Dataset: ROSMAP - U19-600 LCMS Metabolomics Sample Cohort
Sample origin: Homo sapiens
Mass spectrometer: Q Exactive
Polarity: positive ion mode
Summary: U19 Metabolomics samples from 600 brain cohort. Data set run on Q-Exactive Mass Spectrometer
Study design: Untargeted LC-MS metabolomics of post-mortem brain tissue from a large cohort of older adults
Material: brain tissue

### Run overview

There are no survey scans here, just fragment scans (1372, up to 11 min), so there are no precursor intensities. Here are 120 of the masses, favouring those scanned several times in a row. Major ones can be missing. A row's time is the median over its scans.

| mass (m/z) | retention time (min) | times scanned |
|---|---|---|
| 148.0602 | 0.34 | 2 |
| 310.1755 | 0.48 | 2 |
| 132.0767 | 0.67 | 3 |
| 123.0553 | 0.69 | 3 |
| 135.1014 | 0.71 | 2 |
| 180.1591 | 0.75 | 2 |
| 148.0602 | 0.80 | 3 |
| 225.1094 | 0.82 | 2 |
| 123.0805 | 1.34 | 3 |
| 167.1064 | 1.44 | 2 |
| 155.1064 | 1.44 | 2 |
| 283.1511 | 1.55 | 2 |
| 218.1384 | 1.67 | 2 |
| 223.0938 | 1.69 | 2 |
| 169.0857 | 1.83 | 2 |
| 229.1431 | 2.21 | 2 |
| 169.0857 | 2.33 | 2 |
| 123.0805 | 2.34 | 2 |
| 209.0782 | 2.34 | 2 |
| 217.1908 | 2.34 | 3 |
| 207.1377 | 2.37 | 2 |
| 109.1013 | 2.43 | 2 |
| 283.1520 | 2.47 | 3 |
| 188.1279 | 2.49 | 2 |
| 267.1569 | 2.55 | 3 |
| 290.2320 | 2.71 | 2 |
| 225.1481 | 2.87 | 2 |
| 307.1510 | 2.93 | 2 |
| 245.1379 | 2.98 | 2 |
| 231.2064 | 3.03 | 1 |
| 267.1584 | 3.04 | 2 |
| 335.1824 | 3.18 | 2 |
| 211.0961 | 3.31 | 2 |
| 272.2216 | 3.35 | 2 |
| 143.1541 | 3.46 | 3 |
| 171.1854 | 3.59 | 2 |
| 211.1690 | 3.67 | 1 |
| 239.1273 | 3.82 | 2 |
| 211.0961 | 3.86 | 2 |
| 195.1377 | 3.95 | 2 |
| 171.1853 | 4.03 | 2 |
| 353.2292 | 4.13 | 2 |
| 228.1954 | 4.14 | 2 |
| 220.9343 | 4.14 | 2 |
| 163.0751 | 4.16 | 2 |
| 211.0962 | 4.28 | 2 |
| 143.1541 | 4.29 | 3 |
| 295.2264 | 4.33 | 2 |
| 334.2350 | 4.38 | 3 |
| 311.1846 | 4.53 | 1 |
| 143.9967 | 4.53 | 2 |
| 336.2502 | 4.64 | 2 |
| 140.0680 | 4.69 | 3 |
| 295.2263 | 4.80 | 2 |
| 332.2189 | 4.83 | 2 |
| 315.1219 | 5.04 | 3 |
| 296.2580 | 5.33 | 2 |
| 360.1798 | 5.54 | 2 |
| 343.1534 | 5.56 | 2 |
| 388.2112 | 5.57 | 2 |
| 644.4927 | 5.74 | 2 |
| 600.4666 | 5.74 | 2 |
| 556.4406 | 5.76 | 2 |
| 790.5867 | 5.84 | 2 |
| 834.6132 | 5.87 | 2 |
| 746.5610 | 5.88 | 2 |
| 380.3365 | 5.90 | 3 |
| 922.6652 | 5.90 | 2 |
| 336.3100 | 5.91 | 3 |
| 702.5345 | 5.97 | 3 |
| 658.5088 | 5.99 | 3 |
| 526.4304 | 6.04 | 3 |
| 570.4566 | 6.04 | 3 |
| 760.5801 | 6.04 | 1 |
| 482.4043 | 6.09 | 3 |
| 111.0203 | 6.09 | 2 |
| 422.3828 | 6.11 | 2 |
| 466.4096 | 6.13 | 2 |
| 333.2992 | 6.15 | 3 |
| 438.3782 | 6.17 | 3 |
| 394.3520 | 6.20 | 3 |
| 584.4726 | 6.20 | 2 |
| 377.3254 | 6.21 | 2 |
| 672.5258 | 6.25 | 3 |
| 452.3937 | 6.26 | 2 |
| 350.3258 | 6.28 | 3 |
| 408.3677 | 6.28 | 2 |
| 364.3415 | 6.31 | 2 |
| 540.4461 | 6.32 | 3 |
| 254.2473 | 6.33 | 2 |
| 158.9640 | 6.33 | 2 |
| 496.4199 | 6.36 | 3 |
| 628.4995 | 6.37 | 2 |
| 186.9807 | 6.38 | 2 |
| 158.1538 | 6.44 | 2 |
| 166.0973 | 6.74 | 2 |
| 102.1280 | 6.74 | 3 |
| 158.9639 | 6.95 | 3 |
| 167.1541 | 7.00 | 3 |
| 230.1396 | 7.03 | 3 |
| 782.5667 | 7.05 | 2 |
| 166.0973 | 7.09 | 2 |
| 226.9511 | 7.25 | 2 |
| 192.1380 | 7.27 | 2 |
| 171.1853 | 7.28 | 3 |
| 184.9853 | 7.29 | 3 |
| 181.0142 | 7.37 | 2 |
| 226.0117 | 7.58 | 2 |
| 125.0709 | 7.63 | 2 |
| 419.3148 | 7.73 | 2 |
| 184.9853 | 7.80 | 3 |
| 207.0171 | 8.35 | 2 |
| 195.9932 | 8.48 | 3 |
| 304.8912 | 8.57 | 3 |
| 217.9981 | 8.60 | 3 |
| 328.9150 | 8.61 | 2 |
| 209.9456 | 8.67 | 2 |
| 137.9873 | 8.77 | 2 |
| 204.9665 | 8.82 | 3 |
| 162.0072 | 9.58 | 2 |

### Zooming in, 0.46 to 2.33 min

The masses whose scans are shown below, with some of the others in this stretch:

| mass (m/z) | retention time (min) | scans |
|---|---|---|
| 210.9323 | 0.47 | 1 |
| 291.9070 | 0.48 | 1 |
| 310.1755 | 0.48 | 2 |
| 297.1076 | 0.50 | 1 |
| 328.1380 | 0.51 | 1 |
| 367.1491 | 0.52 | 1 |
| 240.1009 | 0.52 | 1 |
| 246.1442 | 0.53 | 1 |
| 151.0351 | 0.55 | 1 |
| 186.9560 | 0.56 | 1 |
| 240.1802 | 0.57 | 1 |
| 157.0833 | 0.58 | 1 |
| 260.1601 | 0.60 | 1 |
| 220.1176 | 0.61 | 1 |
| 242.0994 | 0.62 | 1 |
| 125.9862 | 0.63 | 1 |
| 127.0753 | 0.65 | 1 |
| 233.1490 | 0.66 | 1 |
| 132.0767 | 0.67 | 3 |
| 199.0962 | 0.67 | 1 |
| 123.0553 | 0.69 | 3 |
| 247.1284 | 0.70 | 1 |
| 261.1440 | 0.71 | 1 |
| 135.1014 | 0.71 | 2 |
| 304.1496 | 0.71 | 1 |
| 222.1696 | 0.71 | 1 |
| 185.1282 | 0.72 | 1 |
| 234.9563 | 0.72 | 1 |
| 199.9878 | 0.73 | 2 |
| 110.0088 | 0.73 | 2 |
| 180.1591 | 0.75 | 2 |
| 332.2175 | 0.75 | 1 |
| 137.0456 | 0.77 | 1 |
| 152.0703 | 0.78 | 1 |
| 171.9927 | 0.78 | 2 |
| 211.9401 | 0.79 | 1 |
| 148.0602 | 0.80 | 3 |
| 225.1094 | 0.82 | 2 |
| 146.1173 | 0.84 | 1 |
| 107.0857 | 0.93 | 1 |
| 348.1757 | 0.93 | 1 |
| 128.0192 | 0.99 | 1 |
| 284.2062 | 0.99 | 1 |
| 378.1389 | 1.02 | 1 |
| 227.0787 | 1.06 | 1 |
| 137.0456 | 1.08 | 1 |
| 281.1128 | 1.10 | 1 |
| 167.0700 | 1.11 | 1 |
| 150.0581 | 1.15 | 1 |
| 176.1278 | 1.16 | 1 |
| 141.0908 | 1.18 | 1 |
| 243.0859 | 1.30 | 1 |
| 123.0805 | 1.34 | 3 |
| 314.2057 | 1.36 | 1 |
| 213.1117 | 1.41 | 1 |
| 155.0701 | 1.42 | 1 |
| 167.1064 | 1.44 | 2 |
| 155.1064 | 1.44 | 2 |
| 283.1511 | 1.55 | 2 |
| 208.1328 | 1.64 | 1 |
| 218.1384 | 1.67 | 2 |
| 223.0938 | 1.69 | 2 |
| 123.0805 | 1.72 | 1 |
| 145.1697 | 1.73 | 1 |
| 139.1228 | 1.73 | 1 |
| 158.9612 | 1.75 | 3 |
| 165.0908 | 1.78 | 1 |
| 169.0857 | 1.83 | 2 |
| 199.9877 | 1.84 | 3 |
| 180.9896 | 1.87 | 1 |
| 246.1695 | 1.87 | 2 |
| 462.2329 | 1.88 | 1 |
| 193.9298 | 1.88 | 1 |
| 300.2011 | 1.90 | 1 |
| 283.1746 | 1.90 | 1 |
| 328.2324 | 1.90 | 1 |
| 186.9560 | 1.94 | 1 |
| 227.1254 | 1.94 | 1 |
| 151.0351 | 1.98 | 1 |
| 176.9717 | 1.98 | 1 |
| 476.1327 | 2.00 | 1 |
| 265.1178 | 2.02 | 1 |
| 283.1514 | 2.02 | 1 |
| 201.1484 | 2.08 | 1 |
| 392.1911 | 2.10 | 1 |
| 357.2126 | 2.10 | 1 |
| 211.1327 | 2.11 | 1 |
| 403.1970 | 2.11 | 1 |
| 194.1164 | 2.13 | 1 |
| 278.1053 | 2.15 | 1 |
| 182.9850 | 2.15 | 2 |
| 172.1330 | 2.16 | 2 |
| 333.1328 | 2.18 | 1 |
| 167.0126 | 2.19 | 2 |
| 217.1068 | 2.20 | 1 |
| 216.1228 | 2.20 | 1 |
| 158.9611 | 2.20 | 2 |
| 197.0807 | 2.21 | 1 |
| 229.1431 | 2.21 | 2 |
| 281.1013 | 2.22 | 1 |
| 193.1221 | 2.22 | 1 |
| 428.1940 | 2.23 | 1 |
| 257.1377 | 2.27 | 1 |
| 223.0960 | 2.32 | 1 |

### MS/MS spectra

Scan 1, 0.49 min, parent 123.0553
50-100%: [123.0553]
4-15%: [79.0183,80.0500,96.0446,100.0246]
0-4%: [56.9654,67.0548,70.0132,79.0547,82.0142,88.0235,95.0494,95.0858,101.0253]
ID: Likely Nicotinamide, NC(=O)c1cccnc1 (C6H6N2O, [M+H]+).

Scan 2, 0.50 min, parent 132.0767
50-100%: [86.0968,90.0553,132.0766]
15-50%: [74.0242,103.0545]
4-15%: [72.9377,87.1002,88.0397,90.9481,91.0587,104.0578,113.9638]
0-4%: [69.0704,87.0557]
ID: Likely Creatine, CN(CC(=O)O)C(=N)N (C4H9N3O2, [M+H]+). (p = 0.85). Likely class: Carboxylic acids and derivatives.
Structure candidates for C4H9N3O2 [M+H]+, most likely first:
- 85% Creatine, CN(CC(=O)O)C(=N)N
- 15% none of these
Peaks:
- 74.0242 C2H4NO2+
- 88.0397 C3H6NO2+
- 90.0553 C3H8NO2+
- 132.0766 C4H10N3O2+ precursor

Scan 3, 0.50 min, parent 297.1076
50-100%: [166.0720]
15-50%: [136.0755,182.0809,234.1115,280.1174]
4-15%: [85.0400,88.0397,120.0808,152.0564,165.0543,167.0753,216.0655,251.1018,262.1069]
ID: Tentatively Aspartyltyrosine, NC(CC(=O)O)C(=O)NC(Cc1ccc(O)cc1)C(=O)O or a related isomer (C13H16N2O6, [M+H]+). (p = 0.59). Likely class: Carboxylic acids and derivatives.
Peaks:
- 85.0400 C3H5N2O+
- 88.0397 C3H6NO2+
- 120.0808 C8H10N+
- 136.0755 C8H10NO+
- 152.0564 C4H10NO5+
- 165.0543 C9H9O3+
- 166.0720 C5H12NO5+
- 182.0809 C9H12NO3+
- 216.0655 C12H10NO3+

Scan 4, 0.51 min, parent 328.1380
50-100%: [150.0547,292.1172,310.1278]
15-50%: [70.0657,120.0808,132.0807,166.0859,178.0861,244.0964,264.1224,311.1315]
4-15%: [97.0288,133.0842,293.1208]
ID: Likely formula C15H21NO7 ([M+H]+, ion C15H22NO7+). (p = 0.81).
Peaks:
- 70.0657 C4H8N+
- 97.0288 C5H5O2+
- 120.0808 C8H10N+
- 132.0807 C9H10N+
- 150.0547 C8H8NO2+
- 166.0859 C9H12NO2+
- 178.0861 C10H12NO2+
- 244.0964 C14H14NO3+
- 264.1224 C14H18NO4+
- 292.1172 C15H18NO5+
- 310.1278 C15H20NO6+

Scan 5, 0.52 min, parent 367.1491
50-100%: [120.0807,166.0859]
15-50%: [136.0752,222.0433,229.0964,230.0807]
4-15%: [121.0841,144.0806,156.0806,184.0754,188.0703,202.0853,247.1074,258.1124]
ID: Likely formula C17H22N2O7 ([M+H]+, ion C17H23N2O7+). (p = 0.77).
Structure candidates for C17H22N2O7 [M+H]+, most likely first:
- 28% Tryptophan 2-C-mannoside, NC(Cc1c(C2OC(CO)C(O)C(O)C2O)[nH]c2ccccc12)C(=O)O
- 7% 1-beta-D-Glucopyranosyl-L-tryptophan, NC(Cc1cn(C2OC(CO)C(O)C(O)C2O)c2ccccc12)C(=O)O
- 65% none of these
Peaks:
- 120.0807 C8H10N+
- 136.0752 C8H10NO+
- 144.0806 C10H10N+
- 156.0806 C11H10N+
- 166.0859 C9H12NO2+
- 184.0754 C12H10NO+
- 188.0703 C11H10NO2+
- 229.0964 C13H13N2O2+
- 230.0807 C13H12NO3+
- 247.1074 C13H15N2O3+
- 258.1124 C15H16NO3+

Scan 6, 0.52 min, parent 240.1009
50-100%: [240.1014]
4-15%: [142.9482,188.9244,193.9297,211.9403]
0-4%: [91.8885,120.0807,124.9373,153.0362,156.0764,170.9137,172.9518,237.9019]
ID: Best ion formula, uncertain: C7H18N3O4S+. Another ion of the same compound would help confirm this.

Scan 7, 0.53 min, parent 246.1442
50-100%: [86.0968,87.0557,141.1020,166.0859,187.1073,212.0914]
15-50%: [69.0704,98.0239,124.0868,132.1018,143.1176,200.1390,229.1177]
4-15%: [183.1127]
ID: Likely formula C10H19N3O4 ([M+H]+, ion C10H20N3O4+). (p = 0.97). Likely class: Carboxylic acids and derivatives.
Structure candidates for C10H19N3O4 [M+H]+, most likely first:
- 18% Asparaginyl-Isoleucine, CCC(C)C(NC(=O)C(N)CC(N)=O)C(=O)O
- 4% Asn-Leu, CC(C)CC(NC(=O)C(N)CC(N)=O)C(=O)O
- 78% none of these
Peaks:
- 69.0704 C5H9+
- 86.0968 C5H12N+
- 87.0557 C3H7N2O+
- 98.0239 C4H4NO2+
- 124.0868 C6H10N3+
- 132.1018 C6H14NO2+
- 141.1020 C7H13N2O+
- 143.1176 C7H15N2O+
- 166.0859 C9H12NO2+
- 183.1127 C9H15N2O2+
- 187.1073 C8H15N2O3+
- 200.1390 C9H18N3O2+
- 229.1177 C10H17N2O4+

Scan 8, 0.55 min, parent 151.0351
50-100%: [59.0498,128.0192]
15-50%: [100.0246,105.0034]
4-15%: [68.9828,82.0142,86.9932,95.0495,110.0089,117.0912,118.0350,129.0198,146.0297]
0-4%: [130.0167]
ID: Likely magnesium adduct ion: MgC5H7N2O2+. A better scan would help confirm this. (p = 0.77)

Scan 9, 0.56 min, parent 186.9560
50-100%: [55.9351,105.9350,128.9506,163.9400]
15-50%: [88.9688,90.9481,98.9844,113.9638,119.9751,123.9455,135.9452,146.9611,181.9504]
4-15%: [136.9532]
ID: Likely inorganic or metal-containing ion. (p = 0.80)

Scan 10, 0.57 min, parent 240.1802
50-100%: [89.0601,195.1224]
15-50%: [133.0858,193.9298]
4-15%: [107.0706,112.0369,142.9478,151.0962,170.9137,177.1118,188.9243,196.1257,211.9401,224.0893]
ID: [M+NH4]+ of C10H22O5; best candidate, uncertain: 3,6,9,12-Tetraoxatetradecan-1-ol, CCOCCOCCOCCOCCO. (p = 0.60). Likely class: Organooxygen compounds.
Structure candidates for C10H22O5 [M+NH4]+, most likely first:
- 60% 3,6,9,12-Tetraoxatetradecan-1-ol, CCOCCOCCOCCOCCO
- 40% none of these
Peaks:
- 89.0601 C4H9O2+
- 107.0706 C4H11O3+
- 151.0962 C6H15O4+
- 177.1118 C8H17O4+
- 195.1224 C8H19O5+

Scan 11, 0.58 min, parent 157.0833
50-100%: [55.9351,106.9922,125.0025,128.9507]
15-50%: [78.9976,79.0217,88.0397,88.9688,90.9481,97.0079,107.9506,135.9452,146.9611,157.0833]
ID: The ion is C6H14NaO3+. Another ion of the same compound would help confirm this. Much of the strong signal is not assigned to this ion.

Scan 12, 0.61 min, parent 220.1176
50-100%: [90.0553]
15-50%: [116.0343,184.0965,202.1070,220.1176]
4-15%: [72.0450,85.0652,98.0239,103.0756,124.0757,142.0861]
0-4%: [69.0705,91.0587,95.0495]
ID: [M+H]+ of pantothenic acid (C9H17NO5); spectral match. CC(C)(CO)C(O)C(=O)NCCC(=O)O A positional isomer or stereoisomer could give the same spectrum.
Peaks:
- 69.0705 C5H9+
- 72.0450 C3H6NO+
- 85.0652 C5H9O+
- 90.0553 C3H8NO2+
- 95.0495 C6H7O+
- 98.0239 C4H4NO2+
- 103.0756 C5H11O2+
- 116.0343 C4H6NO3+
- 124.0757 C7H10NO+
- 142.0861 C7H12NO2+
- 184.0965 C9H14NO3+
- 202.1070 C9H16NO4+
- 220.1176 C9H18NO5+ precursor

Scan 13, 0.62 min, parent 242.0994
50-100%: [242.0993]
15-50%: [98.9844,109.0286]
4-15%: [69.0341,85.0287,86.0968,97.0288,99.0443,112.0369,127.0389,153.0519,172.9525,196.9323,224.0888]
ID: Appears at about the same time as scan 12, and together they fit one molecule, C9H17NO5, as [M+H]+ there and [M+Na]+ here. Likely pantothenic acid, CC(C)(CO)C(O)C(=O)NCCC(=O)O (C9H17NO5, [M+Na]+). (p = 0.79).
Structure candidates for C9H17NO5 [M+Na]+, most likely first:
- 79% pantothenic acid, CC(C)(CO)C(O)C(=O)NCCC(=O)O
- 21% none of these
Peaks:
- 69.0341 C4H5O+
- 85.0287 C4H5O2+
- 86.0968 C5H12N+
- 97.0288 C5H5O2+
- 99.0443 C5H7O2+
- 109.0286 C6H5O2+
- 112.0369 C3H7NNaO2+
- 127.0389 C6H7O3+
- 153.0519 C6H10NaO3+
- 224.0888 C9H15NNaO4+
- 242.0993 C9H17NNaO5+ precursor

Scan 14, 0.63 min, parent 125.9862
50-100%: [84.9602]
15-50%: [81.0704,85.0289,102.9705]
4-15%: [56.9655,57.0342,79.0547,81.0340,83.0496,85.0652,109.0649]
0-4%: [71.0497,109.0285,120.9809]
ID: Likely calcium adduct ion: CaC3H4NO2+. (p = 0.67)

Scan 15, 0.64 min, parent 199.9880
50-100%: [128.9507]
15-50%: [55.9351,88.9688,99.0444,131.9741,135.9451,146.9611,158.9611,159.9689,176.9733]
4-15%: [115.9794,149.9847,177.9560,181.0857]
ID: Likely inorganic or metal-containing ion. (p = 0.80)

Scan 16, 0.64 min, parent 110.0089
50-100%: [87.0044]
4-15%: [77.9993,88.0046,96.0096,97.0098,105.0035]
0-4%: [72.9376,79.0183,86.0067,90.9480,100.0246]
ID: Likely magnesium adduct ion: MgC3H4NO2+. (p = 0.94)

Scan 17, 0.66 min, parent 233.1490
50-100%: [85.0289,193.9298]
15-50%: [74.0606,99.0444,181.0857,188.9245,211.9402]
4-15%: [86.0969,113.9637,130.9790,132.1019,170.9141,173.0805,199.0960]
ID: Likely formula C10H20N2O4 ([M+H]+, ion C10H21N2O4+). Much of the strong signal is not assigned to this ion.

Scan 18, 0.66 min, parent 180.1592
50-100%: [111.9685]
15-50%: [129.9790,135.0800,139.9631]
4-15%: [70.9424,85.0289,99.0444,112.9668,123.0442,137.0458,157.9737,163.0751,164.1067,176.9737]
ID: Likely inorganic or metal-containing ion. A better scan would help confirm this. (p = 0.78)

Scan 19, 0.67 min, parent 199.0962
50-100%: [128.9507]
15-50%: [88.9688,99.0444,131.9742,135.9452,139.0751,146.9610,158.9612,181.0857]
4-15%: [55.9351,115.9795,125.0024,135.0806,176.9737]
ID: The ion is C10H15O4+. A better scan would help confirm this. Much of the strong signal is not assigned to this ion.

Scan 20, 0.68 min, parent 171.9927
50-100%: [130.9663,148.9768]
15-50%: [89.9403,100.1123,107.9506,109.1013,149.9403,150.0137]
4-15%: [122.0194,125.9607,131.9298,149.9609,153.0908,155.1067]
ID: Likely inorganic or metal-containing ion. (p = 0.80)

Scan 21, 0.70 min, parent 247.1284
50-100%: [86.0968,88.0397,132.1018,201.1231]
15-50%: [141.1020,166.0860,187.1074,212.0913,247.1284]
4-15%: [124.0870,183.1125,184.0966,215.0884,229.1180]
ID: Likely formula C10H18N2O5 ([M+H]+, ion C10H19N2O5+). (p = 0.96). Likely class: Carboxylic acids and derivatives.
Structure candidates for C10H18N2O5 [M+H]+, most likely first:
- 23% Asp-Ile, CCC(C)C(NC(=O)C(N)CC(=O)O)C(=O)O
- 15% aspartylleucine, CC(C)CC(NC(=O)C(N)CC(=O)O)C(=O)O
- 62% none of these
Peaks:
- 86.0968 C5H12N+
- 88.0397 C3H6NO2+
- 132.1018 C6H14NO2+
- 141.1020 C7H13N2O+
- 166.0860 C9H12NO2+
- 183.1125 C9H15N2O2+
- 184.0966 C9H14NO3+
- 187.1074 C8H15N2O3+
- 201.1231 C9H17N2O3+
- 212.0913 C10H14NO4+
- 229.1180 C10H17N2O4+
- 247.1284 C10H19N2O5+ precursor

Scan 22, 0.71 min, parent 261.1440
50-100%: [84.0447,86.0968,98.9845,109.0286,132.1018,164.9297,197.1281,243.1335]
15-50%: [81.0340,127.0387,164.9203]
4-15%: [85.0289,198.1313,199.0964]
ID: Tentatively Glu-Leu, CC(C)CC(NC(=O)C(N)CCC(=O)O)C(=O)O or a related isomer (C11H20N2O5, [M+H]+). (p = 0.52). Likely class: Carboxylic acids and derivatives.
Structure candidates for C11H20N2O5 [M+H]+, most likely first:
- 41% Glu-Leu, CC(C)CC(NC(=O)C(N)CCC(=O)O)C(=O)O
- 59% none of these
Peaks:
- 81.0340 C5H5O+
- 84.0447 C4H6NO+
- 85.0289 C4H5O2+
- 86.0968 C5H12N+
- 109.0286 C6H5O2+
- 127.0387 C6H7O3+
- 132.1018 C6H14NO2+
- 197.1281 C10H17N2O2+
- 199.0964 C10H15O4+
- 243.1335 C11H19N2O4+

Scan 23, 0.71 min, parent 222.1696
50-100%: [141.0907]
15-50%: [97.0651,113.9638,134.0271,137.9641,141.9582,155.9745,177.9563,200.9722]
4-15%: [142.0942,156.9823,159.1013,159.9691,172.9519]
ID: Likely formula C10H20O4 ([M+NH4]+, ion C10H24NO4+). Much of the strong signal is not assigned to this ion.

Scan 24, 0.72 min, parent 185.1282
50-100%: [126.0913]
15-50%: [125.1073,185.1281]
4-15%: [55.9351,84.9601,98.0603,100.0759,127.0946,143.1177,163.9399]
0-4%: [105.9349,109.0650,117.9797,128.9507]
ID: [M+H]+ of C9H16N2O2; best candidate, uncertain: N-[3-(2-oxopyrrolidin-1-yl)propyl]acetamide, CC(=O)NCCCN1CCCC1=O. (p = 0.50).
Structure candidates for C9H16N2O2 [M+H]+, most likely first:
- 50% N-[3-(2-oxopyrrolidin-1-yl)propyl]acetamide, CC(=O)NCCCN1CCCC1=O
- 50% none of these
Peaks:
- 98.0603 C5H8NO+
- 100.0759 C5H10NO+
- 125.1073 C7H13N2+
- 126.0913 C7H12NO+
- 143.1177 C7H15N2O+
- 185.1281 C9H17N2O2+ precursor

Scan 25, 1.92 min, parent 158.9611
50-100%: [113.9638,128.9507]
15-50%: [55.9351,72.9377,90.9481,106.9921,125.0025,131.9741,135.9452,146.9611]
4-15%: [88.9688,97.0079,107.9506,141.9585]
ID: Likely inorganic or metal-containing ion. (p = 0.80)

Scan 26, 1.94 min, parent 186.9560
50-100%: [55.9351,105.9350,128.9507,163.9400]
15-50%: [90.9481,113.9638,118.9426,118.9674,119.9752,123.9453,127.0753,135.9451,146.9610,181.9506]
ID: Likely inorganic or metal-containing ion. (p = 0.80)

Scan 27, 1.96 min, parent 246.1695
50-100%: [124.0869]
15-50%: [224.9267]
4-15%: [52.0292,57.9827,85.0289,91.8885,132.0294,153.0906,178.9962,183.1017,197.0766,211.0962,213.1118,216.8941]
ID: The ion is C12H24NO4+. A better scan would help confirm this.

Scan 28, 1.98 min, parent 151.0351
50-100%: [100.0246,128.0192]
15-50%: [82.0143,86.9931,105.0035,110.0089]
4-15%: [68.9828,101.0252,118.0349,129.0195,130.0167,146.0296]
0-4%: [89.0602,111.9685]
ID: Likely magnesium adduct ion: MgC5H7N2O2+. (p = 0.79)

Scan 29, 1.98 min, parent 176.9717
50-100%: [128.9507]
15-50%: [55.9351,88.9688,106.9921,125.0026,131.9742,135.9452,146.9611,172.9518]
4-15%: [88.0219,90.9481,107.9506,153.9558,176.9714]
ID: Likely inorganic or metal-containing ion. (p = 0.80)

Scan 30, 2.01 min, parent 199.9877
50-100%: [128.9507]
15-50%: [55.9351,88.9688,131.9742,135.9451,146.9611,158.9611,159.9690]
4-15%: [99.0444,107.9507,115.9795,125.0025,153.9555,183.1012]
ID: Likely inorganic or metal-containing ion. (p = 0.80)

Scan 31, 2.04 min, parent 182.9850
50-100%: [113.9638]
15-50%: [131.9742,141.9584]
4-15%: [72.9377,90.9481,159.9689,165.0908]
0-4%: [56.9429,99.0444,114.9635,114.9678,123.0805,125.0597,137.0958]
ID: Likely inorganic or metal-containing ion. (p = 0.80)

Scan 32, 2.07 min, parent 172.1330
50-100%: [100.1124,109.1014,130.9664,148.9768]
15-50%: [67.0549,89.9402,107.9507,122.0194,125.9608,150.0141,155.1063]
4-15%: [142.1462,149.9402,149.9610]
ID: The ion is C9H18NO2+. Much of the strong signal is not assigned to this ion.

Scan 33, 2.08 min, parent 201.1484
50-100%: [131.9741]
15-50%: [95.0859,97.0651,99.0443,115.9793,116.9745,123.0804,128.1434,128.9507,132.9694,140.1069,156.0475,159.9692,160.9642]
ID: Likely formula C11H20O3 ([M+H]+, ion C11H21O3+). Much of the strong signal is not assigned to this ion.

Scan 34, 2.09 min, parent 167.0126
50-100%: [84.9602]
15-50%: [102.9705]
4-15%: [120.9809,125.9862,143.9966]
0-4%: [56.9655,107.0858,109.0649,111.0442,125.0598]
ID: Likely inorganic or metal-containing ion. (p = 0.80)

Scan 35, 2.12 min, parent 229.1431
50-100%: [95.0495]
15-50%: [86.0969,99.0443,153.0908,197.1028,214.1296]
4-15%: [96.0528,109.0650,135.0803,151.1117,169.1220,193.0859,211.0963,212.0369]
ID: Neutral losses: C2H4O2 to 169.1220. Low-mass fragments fit 169.1220 C10H17O2+, 151.1117 C10H15O+, 109.0650 C7H9O+, 99.0443 C5H7O2+, 95.0495 C6H7O+, 86.0969 C5H12N+. Possible markers: 86.0969 (leucine or isoleucine immonium). No confident formula. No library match.

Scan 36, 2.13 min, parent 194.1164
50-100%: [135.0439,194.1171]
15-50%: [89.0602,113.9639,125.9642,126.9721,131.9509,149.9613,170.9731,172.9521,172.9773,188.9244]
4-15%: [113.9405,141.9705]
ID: Likely inorganic or metal-containing ion. A better scan would help confirm this. (p = 0.69)

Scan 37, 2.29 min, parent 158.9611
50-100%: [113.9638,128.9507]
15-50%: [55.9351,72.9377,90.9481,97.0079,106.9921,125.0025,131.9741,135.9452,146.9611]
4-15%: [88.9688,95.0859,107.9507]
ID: Likely inorganic or metal-containing ion. (p = 0.80)

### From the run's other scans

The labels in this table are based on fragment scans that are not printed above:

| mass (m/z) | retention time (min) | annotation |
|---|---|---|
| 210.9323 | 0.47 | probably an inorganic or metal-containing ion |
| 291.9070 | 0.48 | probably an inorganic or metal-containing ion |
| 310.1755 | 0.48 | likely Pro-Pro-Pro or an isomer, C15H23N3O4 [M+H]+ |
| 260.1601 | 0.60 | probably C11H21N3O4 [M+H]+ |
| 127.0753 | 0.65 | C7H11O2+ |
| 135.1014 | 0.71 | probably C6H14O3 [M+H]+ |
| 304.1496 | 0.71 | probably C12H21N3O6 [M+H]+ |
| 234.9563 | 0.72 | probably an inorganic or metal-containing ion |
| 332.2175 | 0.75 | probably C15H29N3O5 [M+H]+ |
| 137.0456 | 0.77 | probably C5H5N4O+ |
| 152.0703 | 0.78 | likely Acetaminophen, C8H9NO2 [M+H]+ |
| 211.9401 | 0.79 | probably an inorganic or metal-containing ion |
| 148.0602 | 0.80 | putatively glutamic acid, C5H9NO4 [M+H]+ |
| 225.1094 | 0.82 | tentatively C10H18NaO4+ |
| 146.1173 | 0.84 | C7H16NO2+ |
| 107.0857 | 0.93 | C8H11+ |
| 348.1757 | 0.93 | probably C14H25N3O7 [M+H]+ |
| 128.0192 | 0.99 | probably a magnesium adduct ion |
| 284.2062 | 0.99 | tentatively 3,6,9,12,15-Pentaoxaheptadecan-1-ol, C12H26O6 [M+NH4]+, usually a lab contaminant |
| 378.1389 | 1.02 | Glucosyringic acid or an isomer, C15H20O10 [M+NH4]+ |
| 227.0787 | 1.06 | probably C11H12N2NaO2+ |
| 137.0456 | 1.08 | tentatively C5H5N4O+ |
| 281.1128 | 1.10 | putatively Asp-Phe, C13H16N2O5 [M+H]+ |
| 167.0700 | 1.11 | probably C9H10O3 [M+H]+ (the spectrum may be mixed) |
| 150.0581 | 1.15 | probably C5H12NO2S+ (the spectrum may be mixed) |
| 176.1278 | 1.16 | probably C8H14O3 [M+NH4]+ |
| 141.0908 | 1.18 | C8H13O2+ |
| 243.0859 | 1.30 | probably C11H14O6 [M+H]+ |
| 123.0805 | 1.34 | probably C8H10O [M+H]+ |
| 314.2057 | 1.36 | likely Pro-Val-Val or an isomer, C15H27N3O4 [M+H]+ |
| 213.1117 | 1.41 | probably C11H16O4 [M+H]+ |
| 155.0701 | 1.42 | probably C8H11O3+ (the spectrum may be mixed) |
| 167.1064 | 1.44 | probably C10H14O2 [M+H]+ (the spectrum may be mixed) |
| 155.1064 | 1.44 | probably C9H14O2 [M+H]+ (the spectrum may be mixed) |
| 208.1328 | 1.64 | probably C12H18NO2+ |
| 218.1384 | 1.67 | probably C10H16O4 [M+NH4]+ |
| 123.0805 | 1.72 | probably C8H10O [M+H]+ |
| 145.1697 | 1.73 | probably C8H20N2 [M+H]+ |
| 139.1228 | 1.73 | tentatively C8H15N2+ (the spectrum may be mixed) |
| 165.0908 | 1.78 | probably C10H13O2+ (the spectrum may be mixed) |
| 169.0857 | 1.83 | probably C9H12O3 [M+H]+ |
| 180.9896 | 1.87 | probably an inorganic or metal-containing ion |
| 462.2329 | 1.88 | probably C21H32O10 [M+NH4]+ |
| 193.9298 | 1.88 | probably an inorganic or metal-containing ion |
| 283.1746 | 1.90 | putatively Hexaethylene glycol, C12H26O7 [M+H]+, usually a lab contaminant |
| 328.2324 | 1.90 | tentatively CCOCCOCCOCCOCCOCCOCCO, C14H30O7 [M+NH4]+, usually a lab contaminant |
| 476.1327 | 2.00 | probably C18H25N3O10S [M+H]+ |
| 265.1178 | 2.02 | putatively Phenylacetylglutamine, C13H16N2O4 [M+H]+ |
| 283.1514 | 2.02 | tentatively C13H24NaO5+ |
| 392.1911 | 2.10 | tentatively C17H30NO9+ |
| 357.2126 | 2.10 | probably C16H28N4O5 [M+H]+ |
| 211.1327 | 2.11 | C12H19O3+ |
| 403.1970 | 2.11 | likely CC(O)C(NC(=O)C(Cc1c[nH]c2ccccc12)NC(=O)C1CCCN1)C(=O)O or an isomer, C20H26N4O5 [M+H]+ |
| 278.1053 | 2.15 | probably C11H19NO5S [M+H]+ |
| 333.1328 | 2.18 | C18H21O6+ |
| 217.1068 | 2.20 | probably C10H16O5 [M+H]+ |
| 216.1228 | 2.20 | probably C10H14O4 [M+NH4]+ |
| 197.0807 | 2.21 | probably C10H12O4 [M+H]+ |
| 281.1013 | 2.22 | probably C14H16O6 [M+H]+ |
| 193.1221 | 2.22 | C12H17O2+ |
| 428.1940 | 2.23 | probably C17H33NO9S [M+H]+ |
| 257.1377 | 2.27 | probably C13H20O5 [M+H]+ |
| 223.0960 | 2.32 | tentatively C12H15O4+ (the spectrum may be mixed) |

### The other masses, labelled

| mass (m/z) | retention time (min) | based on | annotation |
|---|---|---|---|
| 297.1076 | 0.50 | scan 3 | tentatively Aspartyltyrosine or an isomer, C13H16N2O6 [M+H]+ |
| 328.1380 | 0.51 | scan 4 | probably C15H21NO7 [M+H]+ |
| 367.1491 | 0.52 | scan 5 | probably C17H22N2O7 [M+H]+ |
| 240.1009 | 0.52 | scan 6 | tentatively C7H18N3O4S+ |
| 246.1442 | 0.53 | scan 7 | probably C10H19N3O4 [M+H]+ |
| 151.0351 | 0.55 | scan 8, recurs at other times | probably a magnesium adduct ion (perhaps background, or a peak's tail) |
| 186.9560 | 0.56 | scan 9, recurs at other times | probably an inorganic or metal-containing ion (perhaps background, or a peak's tail) |
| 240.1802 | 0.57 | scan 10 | tentatively 3,6,9,12-Tetraoxatetradecan-1-ol, C10H22O5 [M+NH4]+, usually a lab contaminant |
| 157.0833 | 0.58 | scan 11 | probably C6H14NaO3+ (the spectrum may be mixed) |
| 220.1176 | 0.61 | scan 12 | putatively pantothenic acid, C9H17NO5 [M+H]+ |
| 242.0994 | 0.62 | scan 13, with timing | probably [M+Na]+ of the molecule that gives 220.1176 (putatively pantothenic acid) |
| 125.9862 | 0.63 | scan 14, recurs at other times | probably a calcium adduct ion (perhaps background, or a peak's tail) |
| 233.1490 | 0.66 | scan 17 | probably C10H20N2O4 [M+H]+ (the spectrum may be mixed) |
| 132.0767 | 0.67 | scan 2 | likely Creatine, C4H9N3O2 [M+H]+ |
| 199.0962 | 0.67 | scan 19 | probably C10H15O4+ (the spectrum may be mixed) |
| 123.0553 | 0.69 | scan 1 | likely Nicotinamide, C6H6N2O [M+H]+ |
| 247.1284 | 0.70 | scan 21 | probably C10H18N2O5 [M+H]+ |
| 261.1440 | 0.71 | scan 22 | tentatively Glu-Leu or an isomer, C11H20N2O5 [M+H]+ |
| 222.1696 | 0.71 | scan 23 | probably C10H20O4 [M+NH4]+ (the spectrum may be mixed) |
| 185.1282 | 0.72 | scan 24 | tentatively N-[3-(2-oxopyrrolidin-1-yl)propyl]acetamide, C9H16N2O2 [M+H]+ |
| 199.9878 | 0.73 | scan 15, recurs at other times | probably an inorganic or metal-containing ion (perhaps background, or a peak's tail) |
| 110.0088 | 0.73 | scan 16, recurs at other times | probably a magnesium adduct ion (perhaps background, or a peak's tail) |
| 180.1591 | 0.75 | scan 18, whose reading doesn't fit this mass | unassigned |
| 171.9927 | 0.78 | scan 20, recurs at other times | probably an inorganic or metal-containing ion (perhaps background, or a peak's tail) |
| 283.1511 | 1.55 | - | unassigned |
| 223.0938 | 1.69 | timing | probably [M+Na]+ of the molecule that gives 218.1384 (C10H16O4) |
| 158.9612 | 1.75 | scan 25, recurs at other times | probably an inorganic or metal-containing ion (perhaps background, or a peak's tail) |
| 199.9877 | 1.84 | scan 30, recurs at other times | probably an inorganic or metal-containing ion (perhaps background, or a peak's tail) |
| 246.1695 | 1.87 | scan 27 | probably C12H24NO4+ |
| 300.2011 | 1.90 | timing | probably [M+NH4]+ of the molecule that gives 283.1746 (putatively Hexaethylene glycol), usually a lab contaminant |
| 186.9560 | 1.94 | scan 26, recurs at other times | probably an inorganic or metal-containing ion (perhaps background, or a peak's tail) |
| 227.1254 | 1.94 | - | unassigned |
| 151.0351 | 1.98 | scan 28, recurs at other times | probably a magnesium adduct ion (perhaps background, or a peak's tail) |
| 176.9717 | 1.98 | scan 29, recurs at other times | probably an inorganic or metal-containing ion (perhaps background, or a peak's tail) |
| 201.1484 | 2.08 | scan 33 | probably C11H20O3 [M+H]+ (the spectrum may be mixed) |
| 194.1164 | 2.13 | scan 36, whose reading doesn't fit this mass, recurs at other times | unassigned (perhaps background, or a peak's tail) |
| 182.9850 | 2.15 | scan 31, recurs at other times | probably an inorganic or metal-containing ion (perhaps background, or a peak's tail) |
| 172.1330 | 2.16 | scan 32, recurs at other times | probably C9H18NO2+ (the spectrum may be mixed) (perhaps background, or a peak's tail) |
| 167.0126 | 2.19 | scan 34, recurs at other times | probably an inorganic or metal-containing ion (perhaps background, or a peak's tail) |
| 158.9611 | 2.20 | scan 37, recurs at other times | probably an inorganic or metal-containing ion (perhaps background, or a peak's tail) |
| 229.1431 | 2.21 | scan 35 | unassigned |

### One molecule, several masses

- At 0.61 min, 2 masses probably come from one molecule, putatively pantothenic acid (C9H17NO5): 220.1176 [M+H]+ and 242.0994 [M+Na]+.
- At 1.67 min, 2 masses probably come from one molecule, C10H16O4: 218.1384 [M+NH4]+ and 223.0938 [M+Na]+.
- At 1.90 min, 2 masses probably come from one molecule, putatively Hexaethylene glycol (C12H26O7), usually a lab contaminant: 283.1746 [M+H]+ and 300.2011 [M+NH4]+.